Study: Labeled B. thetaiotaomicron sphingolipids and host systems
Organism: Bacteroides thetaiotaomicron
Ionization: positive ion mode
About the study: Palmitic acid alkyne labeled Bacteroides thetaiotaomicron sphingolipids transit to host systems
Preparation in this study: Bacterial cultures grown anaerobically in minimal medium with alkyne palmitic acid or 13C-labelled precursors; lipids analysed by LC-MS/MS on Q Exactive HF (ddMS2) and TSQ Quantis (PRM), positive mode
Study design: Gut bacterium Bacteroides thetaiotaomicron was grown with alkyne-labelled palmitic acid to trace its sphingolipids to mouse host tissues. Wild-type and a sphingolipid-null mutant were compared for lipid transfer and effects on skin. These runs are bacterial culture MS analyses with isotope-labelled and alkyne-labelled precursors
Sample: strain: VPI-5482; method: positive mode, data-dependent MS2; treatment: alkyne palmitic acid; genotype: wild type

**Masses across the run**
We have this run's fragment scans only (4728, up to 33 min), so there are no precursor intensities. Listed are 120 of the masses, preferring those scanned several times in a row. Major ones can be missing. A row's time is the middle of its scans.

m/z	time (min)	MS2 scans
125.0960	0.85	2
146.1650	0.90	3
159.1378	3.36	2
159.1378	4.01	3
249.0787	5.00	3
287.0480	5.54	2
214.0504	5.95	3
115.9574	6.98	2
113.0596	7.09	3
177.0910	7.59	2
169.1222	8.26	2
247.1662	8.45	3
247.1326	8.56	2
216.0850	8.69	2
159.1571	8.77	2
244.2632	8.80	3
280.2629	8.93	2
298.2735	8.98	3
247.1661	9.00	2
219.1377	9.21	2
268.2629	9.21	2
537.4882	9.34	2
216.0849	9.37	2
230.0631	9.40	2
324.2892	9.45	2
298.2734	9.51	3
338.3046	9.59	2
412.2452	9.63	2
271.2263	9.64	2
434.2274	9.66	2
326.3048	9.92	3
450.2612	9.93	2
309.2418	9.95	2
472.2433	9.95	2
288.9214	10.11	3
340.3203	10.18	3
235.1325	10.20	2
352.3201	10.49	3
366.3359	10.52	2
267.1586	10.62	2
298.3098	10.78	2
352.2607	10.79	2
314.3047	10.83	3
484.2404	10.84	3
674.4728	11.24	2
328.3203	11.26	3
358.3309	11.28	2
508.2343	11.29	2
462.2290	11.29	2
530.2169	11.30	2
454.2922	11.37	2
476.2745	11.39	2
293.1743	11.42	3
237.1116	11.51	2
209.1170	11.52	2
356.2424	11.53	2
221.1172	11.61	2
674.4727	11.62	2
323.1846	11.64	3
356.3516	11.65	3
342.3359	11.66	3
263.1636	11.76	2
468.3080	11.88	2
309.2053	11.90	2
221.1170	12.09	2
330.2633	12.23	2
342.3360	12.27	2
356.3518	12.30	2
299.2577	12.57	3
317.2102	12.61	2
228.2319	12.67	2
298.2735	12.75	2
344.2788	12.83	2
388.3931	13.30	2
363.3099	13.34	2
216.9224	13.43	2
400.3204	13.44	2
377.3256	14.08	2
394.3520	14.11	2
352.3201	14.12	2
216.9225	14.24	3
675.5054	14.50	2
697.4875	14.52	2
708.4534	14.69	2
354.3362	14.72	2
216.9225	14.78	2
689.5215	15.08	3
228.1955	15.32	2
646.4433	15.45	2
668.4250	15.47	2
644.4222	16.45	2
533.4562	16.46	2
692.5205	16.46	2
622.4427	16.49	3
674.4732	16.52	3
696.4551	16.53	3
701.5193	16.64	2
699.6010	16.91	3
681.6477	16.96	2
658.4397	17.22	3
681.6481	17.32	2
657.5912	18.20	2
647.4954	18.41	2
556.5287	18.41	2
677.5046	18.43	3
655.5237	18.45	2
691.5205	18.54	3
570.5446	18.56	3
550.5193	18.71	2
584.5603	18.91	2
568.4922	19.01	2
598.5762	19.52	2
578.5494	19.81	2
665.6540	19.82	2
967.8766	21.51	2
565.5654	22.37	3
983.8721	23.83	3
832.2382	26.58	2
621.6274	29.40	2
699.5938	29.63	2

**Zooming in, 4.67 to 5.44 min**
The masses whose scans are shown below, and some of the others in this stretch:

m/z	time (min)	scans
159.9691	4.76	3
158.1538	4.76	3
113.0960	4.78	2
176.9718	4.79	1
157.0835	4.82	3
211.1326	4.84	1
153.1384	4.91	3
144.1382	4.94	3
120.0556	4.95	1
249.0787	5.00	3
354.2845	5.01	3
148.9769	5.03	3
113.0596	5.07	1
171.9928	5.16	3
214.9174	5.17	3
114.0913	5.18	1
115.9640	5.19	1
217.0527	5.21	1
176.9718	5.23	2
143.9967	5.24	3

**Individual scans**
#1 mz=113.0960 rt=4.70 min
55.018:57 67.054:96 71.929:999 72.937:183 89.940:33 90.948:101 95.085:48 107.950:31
Ion C7H13O+, likely [M+H]+ of C7H12O; structure open. Much of the strong signal is not assigned to this ion.

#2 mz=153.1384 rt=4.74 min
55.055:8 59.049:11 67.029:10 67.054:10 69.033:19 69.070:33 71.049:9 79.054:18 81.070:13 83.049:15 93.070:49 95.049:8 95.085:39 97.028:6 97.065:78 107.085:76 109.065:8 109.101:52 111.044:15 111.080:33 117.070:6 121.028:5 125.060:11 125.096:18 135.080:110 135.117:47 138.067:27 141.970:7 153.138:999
Tentative composition C9H17N2+.

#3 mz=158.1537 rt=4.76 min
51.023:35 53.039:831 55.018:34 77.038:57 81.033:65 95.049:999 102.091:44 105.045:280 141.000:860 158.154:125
Tentative composition C9H20NO+. Much of the strong signal is not assigned to this ion.

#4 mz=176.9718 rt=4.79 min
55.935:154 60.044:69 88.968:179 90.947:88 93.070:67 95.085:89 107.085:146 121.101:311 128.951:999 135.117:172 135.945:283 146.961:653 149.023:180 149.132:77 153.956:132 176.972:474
Reads as inorganic or metal-containing ion. Confidence 0.80.

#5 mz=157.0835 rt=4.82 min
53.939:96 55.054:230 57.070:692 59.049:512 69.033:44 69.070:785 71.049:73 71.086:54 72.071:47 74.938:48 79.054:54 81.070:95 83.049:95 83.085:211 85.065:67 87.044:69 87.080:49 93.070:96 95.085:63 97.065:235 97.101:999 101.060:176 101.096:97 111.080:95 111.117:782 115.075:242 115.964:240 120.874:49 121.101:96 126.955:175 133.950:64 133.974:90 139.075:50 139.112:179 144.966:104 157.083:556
Tentative composition C6H14NaO3+. This spectrum alone may not be enough to confirm it. Confidence 0.74.
Fragment ions:
  157.083: precursor
  115.075: C6H11O2+
  101.060: C5H9O2+
  97.065: C6H9O+
  87.080: C5H11O+ loss of CH3NaO2
  87.044: C4H7O2+
  85.065: C5H9O+
  83.085: C6H11+
  83.049: C5H7O+
  81.070: C6H9+
  79.054: C6H7+
  71.086: C5H11+ loss of CH3NaO3
  71.049: C4H7O+
  69.070: C5H9+
  69.033: C4H5O+
  59.049: C3H7O+ loss of C3H7NaO2
  57.070: C4H9+
  55.054: C4H7+

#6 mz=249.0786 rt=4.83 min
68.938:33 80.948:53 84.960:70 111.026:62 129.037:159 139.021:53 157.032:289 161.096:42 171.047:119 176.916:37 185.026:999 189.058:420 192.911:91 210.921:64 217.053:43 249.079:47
Mass differences fit C2H4O2 to 189.058. Candidate ion formulas, none certain: C10H17O5S+ 0.67. Top candidate: [M+H]+ of C10H16O5S. Assuming C10H17O5S+: assigned ions: 217.053 C9H13O4S+, 189.058 C8H13O3S+, 185.026 C8H9O3S+, 171.047 C8H11O2S+, 157.032 C7H9O2S+, 139.021 C7H7OS+, 129.037 C6H9OS+, 111.026 C6H7S+. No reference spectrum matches.

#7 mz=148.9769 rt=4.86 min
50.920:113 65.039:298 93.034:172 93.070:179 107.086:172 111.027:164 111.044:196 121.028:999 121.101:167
No formula scored well. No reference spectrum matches.

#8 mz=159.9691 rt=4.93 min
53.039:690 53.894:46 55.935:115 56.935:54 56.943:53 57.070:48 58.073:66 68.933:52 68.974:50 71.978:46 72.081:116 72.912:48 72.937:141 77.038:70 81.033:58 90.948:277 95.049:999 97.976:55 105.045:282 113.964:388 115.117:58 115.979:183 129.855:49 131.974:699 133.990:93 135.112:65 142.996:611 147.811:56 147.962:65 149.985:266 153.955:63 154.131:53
Mass differences fit CO to 131.974, CO2 to 115.979, CH2O2 to 113.964. No formula scored well. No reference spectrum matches.

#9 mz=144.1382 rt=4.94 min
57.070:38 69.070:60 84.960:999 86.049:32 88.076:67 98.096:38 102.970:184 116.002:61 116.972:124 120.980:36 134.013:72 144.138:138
Tentative composition C8H18NO+. Much of the strong signal is not assigned to this ion.

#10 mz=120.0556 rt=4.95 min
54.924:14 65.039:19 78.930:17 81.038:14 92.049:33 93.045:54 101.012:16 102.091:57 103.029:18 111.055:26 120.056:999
Ion C6H6N3+, likely [M+H]+ of C6H5N3; structure open.

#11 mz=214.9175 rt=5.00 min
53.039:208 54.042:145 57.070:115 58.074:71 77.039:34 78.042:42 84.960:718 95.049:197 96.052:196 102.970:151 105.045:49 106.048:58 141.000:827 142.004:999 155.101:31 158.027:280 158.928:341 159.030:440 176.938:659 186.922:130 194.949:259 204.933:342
Mass differences fit CO to 186.922. No formula scored well. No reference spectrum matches.

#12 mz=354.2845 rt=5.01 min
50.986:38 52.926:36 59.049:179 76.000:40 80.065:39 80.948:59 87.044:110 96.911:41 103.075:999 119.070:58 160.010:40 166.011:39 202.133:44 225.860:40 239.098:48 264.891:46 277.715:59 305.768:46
Small ions: 119.070 C5H11O3+, 103.075 C5H11O2+, 87.044 C4H7O2+, 59.049 C3H7O+. No formula scored well. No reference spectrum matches.

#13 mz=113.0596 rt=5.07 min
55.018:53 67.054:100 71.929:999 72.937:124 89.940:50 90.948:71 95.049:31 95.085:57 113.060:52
Ion C6H9O2+, likely [M+H]+ of C6H8O2; structure open. Much of the strong signal is not assigned to this ion.

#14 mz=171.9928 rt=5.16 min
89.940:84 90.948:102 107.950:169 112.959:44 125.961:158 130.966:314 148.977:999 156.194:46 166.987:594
Reads as inorganic or metal-containing ion. Confidence 0.80.

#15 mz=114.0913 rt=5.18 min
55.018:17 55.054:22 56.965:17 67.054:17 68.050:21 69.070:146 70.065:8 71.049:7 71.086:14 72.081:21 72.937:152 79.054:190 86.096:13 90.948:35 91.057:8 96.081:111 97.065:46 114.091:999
[M+H]+ of C6H11NO; best candidate, uncertain: Caprolactam, OC1=NCCCCC1. Confidence 0.66.
Structure candidates, most likely first:
  Caprolactam, OC1=NCCCCC1 as [M+H]+, p=0.66
  Aminocaproic acid, NCCCCCC(=O)O as [M+H-H2O]+, p=0.04
  something else, p=0.30
Fragment ions:
  114.091: precursor
  97.065: C6H9O+ loss of NH3
  96.081: C6H10N+ loss of H2O
  86.096: C5H12N+ loss of CO
  79.054: C6H7+ loss of H2O + NH3
  72.081: C4H10N+ loss of C2H2O
  71.086: C5H11+ loss of HNCO
  69.070: C5H9+ loss of CH3NO
  68.050: C4H6N+ loss of C2H6O
  67.054: C5H7+ loss of CH5NO
  55.054: C4H7+ loss of C2H5NO
  55.018: C3H3O+ loss of C3H9N

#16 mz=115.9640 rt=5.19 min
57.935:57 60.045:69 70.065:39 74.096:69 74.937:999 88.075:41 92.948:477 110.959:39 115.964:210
Reads as inorganic or metal-containing ion. Confidence 0.80.

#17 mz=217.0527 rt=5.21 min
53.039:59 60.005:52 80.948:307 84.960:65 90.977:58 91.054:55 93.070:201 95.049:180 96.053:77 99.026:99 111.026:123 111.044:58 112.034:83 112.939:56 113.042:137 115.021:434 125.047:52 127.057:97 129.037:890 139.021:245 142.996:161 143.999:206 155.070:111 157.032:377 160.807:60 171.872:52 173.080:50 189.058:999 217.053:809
Ion C9H13O4S+, likely [M+H]+ of C9H12O4S; structure open. Confidence 0.81.
Fragment ions:
  217.053: precursor
  189.058: C8H13O3S+ loss of CO
  173.080: C8H13O4+ loss of CS
  157.032: C7H9O2S+ loss of C2H4O2
  155.070: C8H11O3+ loss of CH2OS
  139.021: C7H7OS+ loss of C2H6O3
  129.037: C6H9OS+ loss of C3H4O3
  127.057: C7H11S+ loss of C2H2O4
  115.021: C5H7OS+
  113.042: C6H9S+
  111.044: C6H7O2+
  111.026: C6H7S+
  99.026: C5H7S+
  95.049: C6H7O+
  93.070: C7H9+
  91.054: C7H7+
  53.039: C4H5+

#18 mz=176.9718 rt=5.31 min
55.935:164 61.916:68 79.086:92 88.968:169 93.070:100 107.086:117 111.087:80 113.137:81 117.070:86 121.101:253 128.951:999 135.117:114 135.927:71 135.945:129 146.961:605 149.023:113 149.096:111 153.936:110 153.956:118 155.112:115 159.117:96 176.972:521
Reads as inorganic or metal-containing ion. Confidence 0.80.

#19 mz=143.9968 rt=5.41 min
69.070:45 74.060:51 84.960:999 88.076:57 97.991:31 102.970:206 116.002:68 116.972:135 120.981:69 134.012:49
Reads as inorganic or metal-containing ion. Confidence 0.80.

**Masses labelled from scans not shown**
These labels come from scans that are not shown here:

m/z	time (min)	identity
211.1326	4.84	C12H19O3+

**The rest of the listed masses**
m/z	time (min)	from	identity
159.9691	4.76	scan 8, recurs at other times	not assigned (perhaps background, or a peak's tail)
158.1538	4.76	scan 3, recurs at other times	tentatively C9H20NO+ (the spectrum may be mixed) (perhaps background, or a peak's tail)
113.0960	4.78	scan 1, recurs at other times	probably C7H12O [M+H]+ (the spectrum may be mixed) (perhaps background, or a peak's tail)
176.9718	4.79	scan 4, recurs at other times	probably an inorganic or metal-containing ion (perhaps background, or a peak's tail)
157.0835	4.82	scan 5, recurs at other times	tentatively C6H14NaO3+ (perhaps background, or a peak's tail)
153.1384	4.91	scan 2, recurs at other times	tentatively C9H17N2+ (perhaps background, or a peak's tail)
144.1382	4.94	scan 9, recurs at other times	tentatively C8H18NO+ (the spectrum may be mixed) (perhaps background, or a peak's tail)
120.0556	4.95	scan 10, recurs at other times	probably C6H5N3 [M+H]+ (perhaps background, or a peak's tail)
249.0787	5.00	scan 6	not assigned
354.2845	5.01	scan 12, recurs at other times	not assigned (perhaps background, or a peak's tail)
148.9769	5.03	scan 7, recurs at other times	not assigned (perhaps background, or a peak's tail)
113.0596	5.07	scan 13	probably C6H8O2 [M+H]+ (the spectrum may be mixed)
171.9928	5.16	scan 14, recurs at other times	probably an inorganic or metal-containing ion (perhaps background, or a peak's tail)
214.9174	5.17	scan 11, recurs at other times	not assigned (perhaps background, or a peak's tail)
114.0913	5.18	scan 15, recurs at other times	tentatively Caprolactam, C6H11NO [M+H]+, usually a lab contaminant (perhaps background, or a peak's tail)
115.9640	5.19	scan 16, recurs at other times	probably an inorganic or metal-containing ion (perhaps background, or a peak's tail)
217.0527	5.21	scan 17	probably C9H12O4S [M+H]+
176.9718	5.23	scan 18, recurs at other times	probably an inorganic or metal-containing ion (perhaps background, or a peak's tail)
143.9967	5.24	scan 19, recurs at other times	probably an inorganic or metal-containing ion (perhaps background, or a peak's tail)